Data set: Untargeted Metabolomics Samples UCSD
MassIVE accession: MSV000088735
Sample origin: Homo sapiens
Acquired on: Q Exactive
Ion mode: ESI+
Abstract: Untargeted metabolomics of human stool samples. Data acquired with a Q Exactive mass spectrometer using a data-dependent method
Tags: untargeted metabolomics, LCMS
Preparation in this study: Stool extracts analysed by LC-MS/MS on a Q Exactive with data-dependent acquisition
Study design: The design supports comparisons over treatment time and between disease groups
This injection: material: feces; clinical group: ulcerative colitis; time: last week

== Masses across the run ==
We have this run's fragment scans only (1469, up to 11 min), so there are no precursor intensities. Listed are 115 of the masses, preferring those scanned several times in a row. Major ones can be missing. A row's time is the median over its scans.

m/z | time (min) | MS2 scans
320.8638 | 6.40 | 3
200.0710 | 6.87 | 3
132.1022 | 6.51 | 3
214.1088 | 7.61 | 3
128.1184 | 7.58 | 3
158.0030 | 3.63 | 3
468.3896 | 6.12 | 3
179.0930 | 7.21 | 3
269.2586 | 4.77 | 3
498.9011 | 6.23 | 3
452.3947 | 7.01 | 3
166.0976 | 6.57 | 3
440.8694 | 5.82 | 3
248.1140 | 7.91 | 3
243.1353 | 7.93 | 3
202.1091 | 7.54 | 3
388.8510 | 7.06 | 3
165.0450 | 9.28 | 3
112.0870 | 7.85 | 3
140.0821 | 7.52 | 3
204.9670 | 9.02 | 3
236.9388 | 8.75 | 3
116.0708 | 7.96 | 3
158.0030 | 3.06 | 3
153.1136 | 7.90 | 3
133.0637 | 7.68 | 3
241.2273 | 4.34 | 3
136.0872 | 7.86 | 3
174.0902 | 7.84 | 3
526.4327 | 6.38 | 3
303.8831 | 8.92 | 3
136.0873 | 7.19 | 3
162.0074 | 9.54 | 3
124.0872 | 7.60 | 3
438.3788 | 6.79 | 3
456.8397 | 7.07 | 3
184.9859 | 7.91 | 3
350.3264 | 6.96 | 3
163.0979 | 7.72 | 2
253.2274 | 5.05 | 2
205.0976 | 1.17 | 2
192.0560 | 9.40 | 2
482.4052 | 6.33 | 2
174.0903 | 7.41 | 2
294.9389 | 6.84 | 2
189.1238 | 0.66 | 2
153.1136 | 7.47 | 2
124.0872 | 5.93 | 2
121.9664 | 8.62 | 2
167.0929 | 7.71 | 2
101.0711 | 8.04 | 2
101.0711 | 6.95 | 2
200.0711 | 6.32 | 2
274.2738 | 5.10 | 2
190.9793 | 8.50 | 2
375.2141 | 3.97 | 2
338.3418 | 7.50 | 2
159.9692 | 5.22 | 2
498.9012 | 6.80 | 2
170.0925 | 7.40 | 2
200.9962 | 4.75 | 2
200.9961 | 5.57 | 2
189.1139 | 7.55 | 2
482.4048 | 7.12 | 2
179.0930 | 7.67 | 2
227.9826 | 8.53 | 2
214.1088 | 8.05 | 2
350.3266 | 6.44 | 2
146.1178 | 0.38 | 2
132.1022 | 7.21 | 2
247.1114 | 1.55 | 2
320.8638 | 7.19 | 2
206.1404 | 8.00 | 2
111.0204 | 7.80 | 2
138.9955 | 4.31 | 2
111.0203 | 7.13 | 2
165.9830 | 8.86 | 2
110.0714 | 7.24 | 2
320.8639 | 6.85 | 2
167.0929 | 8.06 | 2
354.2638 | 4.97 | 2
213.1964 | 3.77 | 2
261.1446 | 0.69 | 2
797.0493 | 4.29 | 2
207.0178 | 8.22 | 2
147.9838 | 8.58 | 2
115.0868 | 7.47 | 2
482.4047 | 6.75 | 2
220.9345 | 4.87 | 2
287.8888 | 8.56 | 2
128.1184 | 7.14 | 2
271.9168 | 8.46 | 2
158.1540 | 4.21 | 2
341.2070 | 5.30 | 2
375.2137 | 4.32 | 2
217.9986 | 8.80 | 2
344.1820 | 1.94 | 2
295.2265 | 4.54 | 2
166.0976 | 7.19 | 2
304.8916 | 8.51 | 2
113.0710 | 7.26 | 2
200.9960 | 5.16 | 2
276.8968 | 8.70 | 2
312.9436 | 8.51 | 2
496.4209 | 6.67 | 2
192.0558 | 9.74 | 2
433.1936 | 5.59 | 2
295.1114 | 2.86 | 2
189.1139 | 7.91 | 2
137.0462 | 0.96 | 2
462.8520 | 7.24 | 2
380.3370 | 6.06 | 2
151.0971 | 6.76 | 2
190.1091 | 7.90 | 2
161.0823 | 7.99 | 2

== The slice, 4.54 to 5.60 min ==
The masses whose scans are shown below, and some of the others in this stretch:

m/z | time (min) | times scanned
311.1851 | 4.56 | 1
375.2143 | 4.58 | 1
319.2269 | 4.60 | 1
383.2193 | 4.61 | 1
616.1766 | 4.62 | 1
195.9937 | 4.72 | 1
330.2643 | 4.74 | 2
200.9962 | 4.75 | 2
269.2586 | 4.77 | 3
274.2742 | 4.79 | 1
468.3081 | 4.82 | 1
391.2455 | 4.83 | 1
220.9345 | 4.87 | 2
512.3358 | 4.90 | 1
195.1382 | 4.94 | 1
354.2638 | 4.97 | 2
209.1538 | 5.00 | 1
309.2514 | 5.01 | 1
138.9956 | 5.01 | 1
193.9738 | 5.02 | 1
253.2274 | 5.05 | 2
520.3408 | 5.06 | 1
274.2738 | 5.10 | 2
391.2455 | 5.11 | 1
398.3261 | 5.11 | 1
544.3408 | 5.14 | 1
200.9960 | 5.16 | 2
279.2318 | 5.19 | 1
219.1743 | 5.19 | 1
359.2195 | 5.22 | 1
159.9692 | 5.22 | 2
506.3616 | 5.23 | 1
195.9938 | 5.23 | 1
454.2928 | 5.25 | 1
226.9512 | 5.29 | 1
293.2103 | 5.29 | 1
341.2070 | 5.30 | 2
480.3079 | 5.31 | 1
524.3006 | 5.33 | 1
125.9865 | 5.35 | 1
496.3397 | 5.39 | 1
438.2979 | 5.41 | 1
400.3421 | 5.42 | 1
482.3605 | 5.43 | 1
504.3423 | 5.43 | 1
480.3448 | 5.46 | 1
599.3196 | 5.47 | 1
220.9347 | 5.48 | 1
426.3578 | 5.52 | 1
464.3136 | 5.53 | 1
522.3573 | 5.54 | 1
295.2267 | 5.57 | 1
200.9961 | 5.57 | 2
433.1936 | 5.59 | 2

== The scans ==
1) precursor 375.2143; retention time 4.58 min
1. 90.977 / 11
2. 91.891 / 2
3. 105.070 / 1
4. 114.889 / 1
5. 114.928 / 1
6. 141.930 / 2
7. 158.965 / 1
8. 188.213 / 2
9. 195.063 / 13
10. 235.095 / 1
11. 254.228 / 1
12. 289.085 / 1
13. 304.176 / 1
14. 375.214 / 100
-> Composition C20H32NaO5+; not identified further.

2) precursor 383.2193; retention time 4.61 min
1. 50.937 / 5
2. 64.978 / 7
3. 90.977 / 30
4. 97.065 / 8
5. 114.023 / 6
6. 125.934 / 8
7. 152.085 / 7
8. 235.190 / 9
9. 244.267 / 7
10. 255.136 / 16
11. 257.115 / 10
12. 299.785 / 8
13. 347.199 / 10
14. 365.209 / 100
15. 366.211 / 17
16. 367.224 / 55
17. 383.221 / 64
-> Ion formula probably C22H32NaO4+. Estimated probability 0.74.
Candidates for C22H32O4 [M+Na]+, with the chance of each:
  CCCCCC=CCC(O)c1ccc(C=CC(O)CCCC(=O)O)cc1, p=0.13
  something else, p=0.87
Annotated peaks:
  383.221 = C22H32NaO4+ precursor
  365.209 = C22H30NaO3+ loss of H2O
  257.115 = C14H18NaO3+ loss of C8H14O
  255.136 = C15H20NaO2+ loss of C7H12O2
  235.190 = C12H27O4+ loss of C10H5Na
  97.065 = C6H9O+

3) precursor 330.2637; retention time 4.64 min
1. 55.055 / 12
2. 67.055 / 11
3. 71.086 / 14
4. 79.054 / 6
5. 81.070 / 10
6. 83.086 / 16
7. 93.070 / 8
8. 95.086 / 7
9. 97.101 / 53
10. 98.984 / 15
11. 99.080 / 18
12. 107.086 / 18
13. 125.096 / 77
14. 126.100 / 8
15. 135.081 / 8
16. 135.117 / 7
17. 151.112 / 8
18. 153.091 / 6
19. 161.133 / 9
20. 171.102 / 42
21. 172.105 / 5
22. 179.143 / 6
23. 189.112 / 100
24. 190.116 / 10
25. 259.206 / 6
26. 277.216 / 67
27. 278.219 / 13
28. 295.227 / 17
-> Ion C18H36NO4+, likely [M+NH4]+ of C18H32O4; structure open. Estimated probability 0.98.
Annotated peaks:
  295.227 = C18H31O3+ loss of H2O + NH3
  277.216 = C18H29O2+ loss of 2 H2O + NH3
  259.206 = C18H27O+
  189.112 = C9H17O4+ loss of C9H19N
  179.143 = C12H19O+
  171.102 = C9H15O3+ loss of C9H21NO
  161.133 = C12H17+
  153.091 = C9H13O2+
  151.112 = C10H15O+
  135.117 = C10H15+
  135.081 = C9H11O+
  125.096 = C8H13O+
  107.086 = C8H11+
  99.080 = C6H11O+
  97.101 = C7H13+
  95.086 = C7H11+
  93.070 = C7H9+
  83.086 = C6H11+
  81.070 = C6H9+
  79.054 = C6H7+
  71.086 = C5H11+
  67.055 = C5H7+
  55.055 = C4H7+

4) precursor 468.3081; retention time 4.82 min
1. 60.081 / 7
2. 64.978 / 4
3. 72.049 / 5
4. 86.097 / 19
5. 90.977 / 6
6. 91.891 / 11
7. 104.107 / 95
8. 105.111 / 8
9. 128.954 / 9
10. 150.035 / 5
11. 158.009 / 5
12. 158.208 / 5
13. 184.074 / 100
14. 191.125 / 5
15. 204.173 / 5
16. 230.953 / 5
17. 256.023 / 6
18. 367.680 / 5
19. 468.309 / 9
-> [M+H]+ of LPC 14:0, C22H46NO7P (rule-based lipid annotation).
Annotated peaks:
  468.309 = C22H47NO7P+ precursor
  184.074 = C5H15NO4P+
  104.107 = C5H14NO+
  86.097 = C5H12N+
  60.081 = C3H10N+

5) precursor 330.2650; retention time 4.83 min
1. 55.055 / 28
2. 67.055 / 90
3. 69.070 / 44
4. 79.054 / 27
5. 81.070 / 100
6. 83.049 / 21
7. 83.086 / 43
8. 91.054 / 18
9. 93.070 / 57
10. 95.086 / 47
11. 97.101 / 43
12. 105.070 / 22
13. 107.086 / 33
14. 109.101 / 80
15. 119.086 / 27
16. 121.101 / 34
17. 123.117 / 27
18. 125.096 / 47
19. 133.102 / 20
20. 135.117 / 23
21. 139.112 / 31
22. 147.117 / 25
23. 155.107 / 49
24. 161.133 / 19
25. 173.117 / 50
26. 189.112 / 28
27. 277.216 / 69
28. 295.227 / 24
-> Ion C18H36NO4+, likely [M+NH4]+ of C18H32O4; structure open. Estimated probability 0.98.
Annotated peaks:
  295.227 = C18H31O3+ loss of H2O + NH3
  277.216 = C18H29O2+ loss of 2 H2O + NH3
  189.112 = C9H17O4+ loss of C9H19N
  173.117 = C9H17O3+ loss of C9H19NO
  161.133 = C12H17+
  155.107 = C9H15O2+ loss of C9H21NO2
  147.117 = C11H15+
  139.112 = C9H15O+ loss of C9H21NO3
  135.117 = C10H15+
  133.102 = C10H13+
  125.096 = C8H13O+
  123.117 = C9H15+
  121.101 = C9H13+
  119.086 = C9H11+
  109.101 = C8H13+
  107.086 = C8H11+
  105.070 = C8H9+
  97.101 = C7H13+
  95.086 = C7H11+
  93.070 = C7H9+
  91.054 = C7H7+
  83.086 = C6H11+
  83.049 = C5H7O+
  81.070 = C6H9+
  79.054 = C6H7+
  69.070 = C5H9+
  67.055 = C5H7+
  55.055 = C4H7+

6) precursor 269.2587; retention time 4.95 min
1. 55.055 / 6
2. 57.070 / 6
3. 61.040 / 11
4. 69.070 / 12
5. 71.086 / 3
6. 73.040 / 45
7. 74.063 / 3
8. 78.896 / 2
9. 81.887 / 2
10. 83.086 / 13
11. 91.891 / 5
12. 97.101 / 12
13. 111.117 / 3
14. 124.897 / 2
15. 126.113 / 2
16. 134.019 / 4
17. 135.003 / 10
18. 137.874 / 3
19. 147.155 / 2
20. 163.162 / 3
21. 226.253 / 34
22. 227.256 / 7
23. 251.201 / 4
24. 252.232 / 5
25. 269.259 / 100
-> Ion C16H33N2O+, likely [M+H]+ of C16H32N2O; structure open. Estimated probability 0.78.
Annotated peaks:
  269.259 = C16H33N2O+ precursor
  252.232 = C16H30NO+ loss of NH3
  226.253 = C15H32N+ loss of HNCO
  111.117 = C8H15+ loss of C8H18N2O
  97.101 = C7H13+ loss of C9H20N2O
  83.086 = C6H11+ loss of C10H22N2O
  73.040 = C2H5N2O+ loss of C14H28
  71.086 = C5H11+ loss of C11H22N2O
  69.070 = C5H9+
  57.070 = C4H9+
  55.055 = C4H7+

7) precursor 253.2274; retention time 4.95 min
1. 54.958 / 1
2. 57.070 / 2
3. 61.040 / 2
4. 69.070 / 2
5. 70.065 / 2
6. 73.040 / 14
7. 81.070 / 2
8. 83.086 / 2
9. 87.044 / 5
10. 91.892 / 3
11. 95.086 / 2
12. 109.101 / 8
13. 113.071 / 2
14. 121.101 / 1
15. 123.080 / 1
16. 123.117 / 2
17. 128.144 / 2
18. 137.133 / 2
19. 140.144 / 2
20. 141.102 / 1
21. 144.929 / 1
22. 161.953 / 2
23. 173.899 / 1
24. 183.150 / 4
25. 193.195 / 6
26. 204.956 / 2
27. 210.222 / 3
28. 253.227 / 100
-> Composition C15H29N2O+; not identified further. Estimated probability 0.97.
Annotated peaks:
  253.227 = C15H29N2O+ precursor
  210.222 = C14H28N+ loss of HNCO
  193.195 = C14H25+ loss of CH4N2O
  183.150 = C10H19N2O+ loss of C5H10
  141.102 = C7H13N2O+ loss of C8H16
  140.144 = C9H18N+ loss of C6H11NO
  137.133 = C10H17+ loss of C5H12N2O
  128.144 = C8H18N+ loss of C7H11NO
  123.117 = C9H15+ loss of C6H14N2O
  123.080 = C8H11O+ loss of C7H18N2
  121.101 = C9H13+ loss of C6H16N2O
  113.071 = C5H9N2O+ loss of C10H20
  109.101 = C8H13+ loss of C7H16N2O
  95.086 = C7H11+ loss of C8H18N2O
  83.086 = C6H11+ loss of C9H18N2O
  81.070 = C6H9+ loss of C9H20N2O
  73.040 = C2H5N2O+ loss of C13H24
  70.065 = C4H8N+ loss of C11H21NO
  69.070 = C5H9+ loss of C10H20N2O
  57.070 = C4H9+ loss of C11H20N2O

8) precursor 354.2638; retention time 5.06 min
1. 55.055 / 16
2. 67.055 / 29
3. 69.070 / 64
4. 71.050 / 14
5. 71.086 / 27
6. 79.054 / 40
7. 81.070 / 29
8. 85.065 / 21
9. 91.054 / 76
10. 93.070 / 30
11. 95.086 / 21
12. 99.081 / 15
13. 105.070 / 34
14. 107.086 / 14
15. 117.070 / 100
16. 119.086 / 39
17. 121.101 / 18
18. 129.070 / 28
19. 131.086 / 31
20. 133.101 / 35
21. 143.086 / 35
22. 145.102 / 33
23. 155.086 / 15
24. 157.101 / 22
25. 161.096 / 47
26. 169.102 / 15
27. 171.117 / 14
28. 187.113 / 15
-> Ion C20H36NO4+, likely [M+NH4]+ of C20H32O4; structure open. Estimated probability 0.96.
Annotated peaks:
  187.113 = C13H15O+
  171.117 = C13H15+
  169.102 = C13H13+
  161.096 = C11H13O+
  157.101 = C12H13+
  155.086 = C12H11+
  145.102 = C11H13+
  143.086 = C11H11+
  133.101 = C10H13+
  131.086 = C10H11+
  129.070 = C10H9+
  121.101 = C9H13+
  119.086 = C9H11+
  117.070 = C9H9+
  107.086 = C8H11+
  105.070 = C8H9+
  99.081 = C6H11O+
  95.086 = C7H11+
  93.070 = C7H9+
  91.054 = C7H7+
  85.065 = C5H9O+
  81.070 = C6H9+
  79.054 = C6H7+
  71.086 = C5H11+
  71.050 = C4H7O+
  69.070 = C5H9+
  67.055 = C5H7+
  55.055 = C4H7+

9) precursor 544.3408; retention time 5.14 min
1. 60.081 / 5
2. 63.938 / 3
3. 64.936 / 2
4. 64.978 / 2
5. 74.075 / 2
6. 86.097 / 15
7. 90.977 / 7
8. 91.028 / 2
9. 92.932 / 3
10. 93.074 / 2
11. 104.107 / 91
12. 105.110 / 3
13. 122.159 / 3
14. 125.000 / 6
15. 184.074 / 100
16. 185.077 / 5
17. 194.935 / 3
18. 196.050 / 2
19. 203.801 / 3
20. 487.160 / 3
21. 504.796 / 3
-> [M+H]+ of LPC 20:4, C28H50NO7P (rule-based lipid annotation). Double-bond position and branching are not determined.
Annotated peaks:
  184.074 = C5H15NO4P+
  125.000 = C2H6O4P+
  104.107 = C5H14NO+
  86.097 = C5H12N+
  60.081 = C3H10N+

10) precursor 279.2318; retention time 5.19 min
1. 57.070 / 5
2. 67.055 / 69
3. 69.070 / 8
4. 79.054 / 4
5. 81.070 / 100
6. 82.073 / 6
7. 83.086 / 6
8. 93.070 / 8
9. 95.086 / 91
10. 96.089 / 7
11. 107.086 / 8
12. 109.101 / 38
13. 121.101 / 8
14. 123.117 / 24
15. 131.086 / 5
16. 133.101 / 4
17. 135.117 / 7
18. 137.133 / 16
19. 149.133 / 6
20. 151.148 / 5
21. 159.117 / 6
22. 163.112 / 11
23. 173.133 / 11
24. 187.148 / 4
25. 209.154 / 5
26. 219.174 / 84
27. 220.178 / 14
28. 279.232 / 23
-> Composition C18H31O2+; not identified further. Estimated probability 1.00.
Annotated peaks:
  279.232 = C18H31O2+ precursor
  219.174 = C15H23O+ loss of C3H8O
  209.154 = C13H21O2+ loss of C5H10
  163.112 = C11H15O+ loss of C7H16O
  151.148 = C11H19+ loss of C7H12O2
  149.133 = C11H17+ loss of C7H14O2
  137.133 = C10H17+ loss of C8H14O2
  135.117 = C10H15+ loss of C8H16O2
  133.101 = C10H13+ loss of C8H18O2
  131.086 = C10H11+
  123.117 = C9H15+ loss of C9H16O2
  121.101 = C9H13+ loss of C9H18O2
  109.101 = C8H13+ loss of C10H18O2
  107.086 = C8H11+ loss of C10H20O2
  95.086 = C7H11+ loss of C11H20O2
  93.070 = C7H9+ loss of C11H22O2
  83.086 = C6H11+ loss of C12H20O2
  81.070 = C6H9+ loss of C12H22O2
  79.054 = C6H7+
  69.070 = C5H9+
  67.055 = C5H7+
  57.070 = C4H9+

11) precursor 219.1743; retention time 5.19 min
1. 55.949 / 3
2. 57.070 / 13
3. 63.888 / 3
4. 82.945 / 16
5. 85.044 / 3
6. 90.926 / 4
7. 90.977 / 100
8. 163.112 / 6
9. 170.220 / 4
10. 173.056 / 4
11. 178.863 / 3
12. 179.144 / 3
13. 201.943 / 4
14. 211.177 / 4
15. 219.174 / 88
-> Ion formula probably C15H23O+. Much of the strong signal is not assigned to this ion.

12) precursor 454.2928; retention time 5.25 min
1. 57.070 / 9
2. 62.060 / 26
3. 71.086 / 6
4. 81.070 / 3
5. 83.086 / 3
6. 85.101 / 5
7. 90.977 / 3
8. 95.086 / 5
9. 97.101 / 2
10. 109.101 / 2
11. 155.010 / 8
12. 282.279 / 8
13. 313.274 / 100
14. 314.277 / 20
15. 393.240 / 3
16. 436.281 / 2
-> Lipid: LPE 16:0 (C21H44NO7P, [M+H]+).
Annotated peaks:
  313.274 = C19H37O3+ loss of C2H8NO4P
  282.279 = C18H36NO+ loss of C3H9O6P
  155.010 = C3H8O5P+
  95.086 = C7H11+
  85.101 = C6H13+
  71.086 = C5H11+
  62.060 = C2H8NO+
  57.070 = C4H9+

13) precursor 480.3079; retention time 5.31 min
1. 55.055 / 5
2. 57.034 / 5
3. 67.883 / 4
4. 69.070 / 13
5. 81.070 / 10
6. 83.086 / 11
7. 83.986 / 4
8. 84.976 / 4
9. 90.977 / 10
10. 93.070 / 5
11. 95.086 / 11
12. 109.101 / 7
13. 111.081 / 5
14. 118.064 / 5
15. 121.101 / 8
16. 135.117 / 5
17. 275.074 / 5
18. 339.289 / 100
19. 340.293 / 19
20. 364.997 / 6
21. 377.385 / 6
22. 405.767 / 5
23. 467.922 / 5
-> [M+H]+ of LPE 18:1, C23H46NO7P (rule-based lipid annotation).
Annotated peaks:
  339.289 = C21H39O3+ loss of C2H8NO4P
  135.117 = C10H15+
  121.101 = C9H13+
  111.081 = C7H11O+
  109.101 = C8H13+
  95.086 = C7H11+
  93.070 = C7H9+
  83.086 = C6H11+
  81.070 = C6H9+
  69.070 = C5H9+
  57.034 = C3H5O+
  55.055 = C4H7+

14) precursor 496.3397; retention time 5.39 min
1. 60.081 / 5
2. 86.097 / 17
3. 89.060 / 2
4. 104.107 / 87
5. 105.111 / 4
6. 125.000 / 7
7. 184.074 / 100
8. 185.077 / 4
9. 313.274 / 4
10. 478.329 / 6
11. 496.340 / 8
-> [M+H]+ of LPC 16:0, C24H50NO7P (rule-based lipid annotation).
Annotated peaks:
  496.340 = C24H51NO7P+ precursor
  478.329 = C24H49NO6P+ loss of H2O
  184.074 = C5H15NO4P+
  125.000 = C2H6O4P+
  104.107 = C5H14NO+
  86.097 = C5H12N+
  60.081 = C3H10N+

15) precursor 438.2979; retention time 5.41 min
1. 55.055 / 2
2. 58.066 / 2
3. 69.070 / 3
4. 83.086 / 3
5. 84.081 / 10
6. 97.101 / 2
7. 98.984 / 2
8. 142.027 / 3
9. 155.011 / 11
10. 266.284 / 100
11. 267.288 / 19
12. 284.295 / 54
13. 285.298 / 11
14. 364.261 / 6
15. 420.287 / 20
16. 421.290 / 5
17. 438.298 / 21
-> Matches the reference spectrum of LPE O-16:1: C21H44NO6P, ion [M+H]+. Double-bond position and branching are not determined. Belongs to ether lysophosphatidylethanolamine.
Annotated peaks:
  438.298 = C21H45NO6P+ precursor
  420.287 = C21H43NO5P+ loss of H2O
  364.261 = C18H39NO4P+ loss of C3H6O2
  284.295 = C18H38NO+ loss of C3H7O5P
  266.284 = C18H36N+ loss of C3H9O6P
  155.011 = C3H8O5P+
  142.027 = C2H9NO4P+
  98.984 = H4O4P+
  97.101 = C7H13+
  84.081 = C5H10N+
  83.086 = C6H11+

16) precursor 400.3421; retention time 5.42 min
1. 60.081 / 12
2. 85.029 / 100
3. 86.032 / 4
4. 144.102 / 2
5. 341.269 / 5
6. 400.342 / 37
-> Composition C23H46NO4+; not identified further. Estimated probability 1.00. Likely class: Fatty Acyls.
Annotated peaks:
  400.342 = C23H46NO4+ precursor
  341.269 = C20H37O4+ loss of C3H9N
  85.029 = C4H5O2+
  60.081 = C3H10N+

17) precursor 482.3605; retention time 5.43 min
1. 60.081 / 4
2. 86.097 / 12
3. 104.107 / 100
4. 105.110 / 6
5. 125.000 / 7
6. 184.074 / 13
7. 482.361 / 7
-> LPC O-16:0, C24H52NO6P, [M+H]+ (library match). Compound class: ether lysophosphatidylcholine.
Annotated peaks:
  482.361 = C24H53NO6P+ precursor
  184.074 = C5H15NO4P+
  125.000 = C2H6O4P+
  104.107 = C5H14NO+
  86.097 = C5H12N+
  60.081 = C3H10N+

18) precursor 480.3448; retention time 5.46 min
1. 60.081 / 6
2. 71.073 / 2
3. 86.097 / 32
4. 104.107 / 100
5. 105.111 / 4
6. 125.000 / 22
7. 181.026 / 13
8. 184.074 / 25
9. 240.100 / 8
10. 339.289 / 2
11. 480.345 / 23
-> Composition C24H51NO6P+; not identified further. Estimated probability 1.00. Likely class: Glycerophospholipids.
Annotated peaks:
  480.345 = C24H51NO6P+ precursor
  240.100 = C8H19NO5P+
  184.074 = C5H15NO4P+
  181.026 = C5H10O5P+
  125.000 = C2H6O4P+
  104.107 = C5H14NO+
  86.097 = C5H12N+
  60.081 = C3H10N+

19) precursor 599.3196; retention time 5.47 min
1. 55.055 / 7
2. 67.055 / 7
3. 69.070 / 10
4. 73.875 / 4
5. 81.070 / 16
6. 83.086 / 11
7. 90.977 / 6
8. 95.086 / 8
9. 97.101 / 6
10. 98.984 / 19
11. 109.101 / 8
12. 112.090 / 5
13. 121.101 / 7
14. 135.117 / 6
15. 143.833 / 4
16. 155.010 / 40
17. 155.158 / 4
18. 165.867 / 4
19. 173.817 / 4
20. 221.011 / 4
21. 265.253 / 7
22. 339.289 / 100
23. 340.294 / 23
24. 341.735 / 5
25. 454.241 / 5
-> Lipid LPI 18:1 (C27H51O12P, [M+H]+); chains and positions are not fixed. Estimated probability 0.94.
Annotated peaks:
  339.289 = C21H39O3+
  265.253 = C18H33O+
  155.010 = C3H8O5P+
  135.117 = C10H15+
  121.101 = C9H13+
  109.101 = C8H13+
  98.984 = H4O4P+
  97.101 = C7H13+
  95.086 = C7H11+
  83.086 = C6H11+
  81.070 = C6H9+
  69.070 = C5H9+
  67.055 = C5H7+
  55.055 = C4H7+

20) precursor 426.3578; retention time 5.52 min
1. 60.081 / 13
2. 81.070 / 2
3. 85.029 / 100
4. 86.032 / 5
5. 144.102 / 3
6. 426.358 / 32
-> Composition C25H48NO4+; not identified further. Estimated probability 1.00. Likely class: Fatty Acyls.
Annotated peaks:
  426.358 = C25H48NO4+ precursor
  85.029 = C4H5O2+
  60.081 = C3H10N+

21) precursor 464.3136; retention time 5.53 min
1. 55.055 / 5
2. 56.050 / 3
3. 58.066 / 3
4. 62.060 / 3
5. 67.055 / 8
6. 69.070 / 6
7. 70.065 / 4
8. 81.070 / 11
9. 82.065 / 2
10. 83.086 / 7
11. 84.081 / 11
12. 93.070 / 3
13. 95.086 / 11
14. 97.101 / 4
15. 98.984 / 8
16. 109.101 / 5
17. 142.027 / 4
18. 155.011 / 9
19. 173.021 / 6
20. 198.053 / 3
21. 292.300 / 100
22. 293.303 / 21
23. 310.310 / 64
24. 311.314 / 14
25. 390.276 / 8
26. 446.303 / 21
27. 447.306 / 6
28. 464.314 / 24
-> Ion C23H47NO6P+, likely [M+H]+ of C23H46NO6P; structure open. Estimated probability 0.97.
Candidates for C23H46NO6P [M+H]+, with the chance of each:
  CCCCCC=CCC=CCCCCCCCCNCCOP(=O)(O)OCC(O)CO (in silico), p=0.13
  something else, p=0.87
Annotated peaks:
  464.314 = C23H47NO6P+ precursor
  446.303 = C23H45NO5P+ loss of H2O
  390.276 = C20H41NO4P+ loss of C3H6O2
  310.310 = C20H40NO+ loss of C3H7O5P
  292.300 = C20H38N+ loss of C3H9O6P
  173.021 = C3H10O6P+
  155.011 = C3H8O5P+
  109.101 = C8H13+
  98.984 = H4O4P+
  97.101 = C7H13+
  95.086 = C7H11+
  84.081 = C5H10N+
  83.086 = C6H11+
  81.070 = C6H9+
  70.065 = C4H8N+
  69.070 = C5H9+
  67.055 = C5H7+
  55.055 = C4H7+

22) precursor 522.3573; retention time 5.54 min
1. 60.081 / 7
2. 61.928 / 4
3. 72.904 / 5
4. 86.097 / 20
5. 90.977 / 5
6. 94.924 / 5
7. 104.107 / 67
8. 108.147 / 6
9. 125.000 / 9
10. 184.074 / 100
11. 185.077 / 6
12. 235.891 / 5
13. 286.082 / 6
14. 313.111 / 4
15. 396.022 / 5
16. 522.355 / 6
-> [M+H]+ of LPC 18:1, C26H52NO7P (rule-based lipid annotation).
Annotated peaks:
  522.355 = C26H53NO7P+ precursor
  184.074 = C5H15NO4P+
  125.000 = C2H6O4P+
  104.107 = C5H14NO+
  86.097 = C5H12N+
  60.081 = C3H10N+

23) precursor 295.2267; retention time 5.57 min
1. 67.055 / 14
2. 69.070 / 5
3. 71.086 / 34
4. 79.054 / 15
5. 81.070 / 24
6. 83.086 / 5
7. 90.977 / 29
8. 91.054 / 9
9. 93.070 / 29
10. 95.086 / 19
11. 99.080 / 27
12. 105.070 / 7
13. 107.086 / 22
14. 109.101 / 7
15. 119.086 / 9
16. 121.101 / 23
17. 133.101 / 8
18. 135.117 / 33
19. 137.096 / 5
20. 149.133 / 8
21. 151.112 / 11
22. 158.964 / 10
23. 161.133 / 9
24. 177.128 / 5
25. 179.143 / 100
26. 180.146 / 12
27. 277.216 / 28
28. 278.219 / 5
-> [M+H]+ of FA 18:3;O, C18H30O3; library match, given at the level the spectrum supports.
Annotated peaks:
  277.216 = C18H29O2+ loss of H2O
  179.143 = C12H19O+ loss of C6H12O2
  177.128 = C12H17O+ loss of C6H14O2
  161.133 = C12H17+ loss of C6H14O3
  151.112 = C10H15O+ loss of C8H16O2
  149.133 = C11H17+ loss of C7H14O3
  137.096 = C9H13O+ loss of C9H18O2
  135.117 = C10H15+ loss of C8H16O3
  133.101 = C10H13+ loss of C8H18O3
  121.101 = C9H13+ loss of C9H18O3
  119.086 = C9H11+ loss of C9H20O3
  109.101 = C8H13+ loss of C10H18O3
  107.086 = C8H11+ loss of C10H20O3
  105.070 = C8H9+ loss of C10H22O3
  99.080 = C6H11O+ loss of C12H20O2
  95.086 = C7H11+
  93.070 = C7H9+
  91.054 = C7H7+
  83.086 = C6H11+
  81.070 = C6H9+
  79.054 = C6H7+
  71.086 = C5H11+
  69.070 = C5H9+
  67.055 = C5H7+

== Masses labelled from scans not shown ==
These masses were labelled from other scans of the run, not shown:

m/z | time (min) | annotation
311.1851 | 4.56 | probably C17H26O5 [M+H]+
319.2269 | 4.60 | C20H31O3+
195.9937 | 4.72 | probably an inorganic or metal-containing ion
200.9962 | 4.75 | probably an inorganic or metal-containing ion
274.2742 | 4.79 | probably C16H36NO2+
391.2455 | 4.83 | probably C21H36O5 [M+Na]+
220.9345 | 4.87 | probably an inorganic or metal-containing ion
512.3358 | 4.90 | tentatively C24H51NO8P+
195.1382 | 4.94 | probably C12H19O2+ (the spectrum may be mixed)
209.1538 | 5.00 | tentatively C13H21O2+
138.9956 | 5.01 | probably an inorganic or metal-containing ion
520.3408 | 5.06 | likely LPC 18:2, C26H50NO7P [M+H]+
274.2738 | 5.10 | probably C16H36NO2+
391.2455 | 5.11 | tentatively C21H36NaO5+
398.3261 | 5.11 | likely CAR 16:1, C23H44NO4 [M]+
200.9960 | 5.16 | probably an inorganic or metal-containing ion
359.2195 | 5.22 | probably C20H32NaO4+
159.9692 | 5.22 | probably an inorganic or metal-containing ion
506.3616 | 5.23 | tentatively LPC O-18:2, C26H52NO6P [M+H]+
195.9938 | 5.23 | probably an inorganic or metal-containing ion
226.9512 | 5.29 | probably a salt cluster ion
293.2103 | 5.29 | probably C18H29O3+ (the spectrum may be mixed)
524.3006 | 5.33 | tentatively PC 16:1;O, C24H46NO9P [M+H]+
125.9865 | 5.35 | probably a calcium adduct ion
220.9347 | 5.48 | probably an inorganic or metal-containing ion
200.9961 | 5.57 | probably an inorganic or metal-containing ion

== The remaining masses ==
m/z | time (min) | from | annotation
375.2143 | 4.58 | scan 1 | probably C20H32NaO5+
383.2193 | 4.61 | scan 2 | tentatively C22H32NaO4+
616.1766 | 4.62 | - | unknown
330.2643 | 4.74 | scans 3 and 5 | probably C18H32O4 [M+NH4]+
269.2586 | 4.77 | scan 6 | probably C16H32N2O [M+H]+
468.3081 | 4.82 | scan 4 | LPC 14:0, C22H46NO7P [M+H]+
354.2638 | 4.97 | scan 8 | probably C20H32O4 [M+NH4]+
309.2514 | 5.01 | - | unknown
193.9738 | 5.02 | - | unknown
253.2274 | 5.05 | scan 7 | C15H29N2O+
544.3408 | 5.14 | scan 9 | LPC 20:4, C28H50NO7P [M+H]+
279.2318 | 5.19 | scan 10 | C18H31O2+
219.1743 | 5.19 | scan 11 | tentatively C15H23O+ (the spectrum may be mixed)
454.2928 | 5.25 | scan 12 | LPE 16:0, C21H44NO7P [M+H]+
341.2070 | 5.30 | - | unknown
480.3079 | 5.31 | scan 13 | LPE 18:1, C23H46NO7P [M+H]+
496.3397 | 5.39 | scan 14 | LPC 16:0, C24H50NO7P [M+H]+
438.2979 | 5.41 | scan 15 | putatively LPE O-16:1, C21H44NO6P [M+H]+
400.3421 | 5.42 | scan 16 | C23H46NO4+
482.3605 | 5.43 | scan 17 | putatively LPC O-16:0, C24H52NO6P [M+H]+
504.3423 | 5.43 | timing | probably [M+Na]+ of the molecule that gives 482.3605 (putatively LPC O-16:0)
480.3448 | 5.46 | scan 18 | C24H51NO6P+
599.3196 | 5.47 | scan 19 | LPI 18:1, C27H51O12P [M+H]+
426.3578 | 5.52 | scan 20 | C25H48NO4+
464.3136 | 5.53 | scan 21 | probably C23H46NO6P [M+H]+
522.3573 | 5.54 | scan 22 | LPC 18:1, C26H52NO7P [M+H]+
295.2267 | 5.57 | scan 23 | putatively FA 18:3;O, C18H30O3 [M+H]+
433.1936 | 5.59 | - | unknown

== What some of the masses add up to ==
- At 5.43 min, 2 masses probably come from one molecule, putatively LPC O-16:0 (C24H52NO6P): 482.3605 [M+H]+ and 504.3423 [M+Na]+.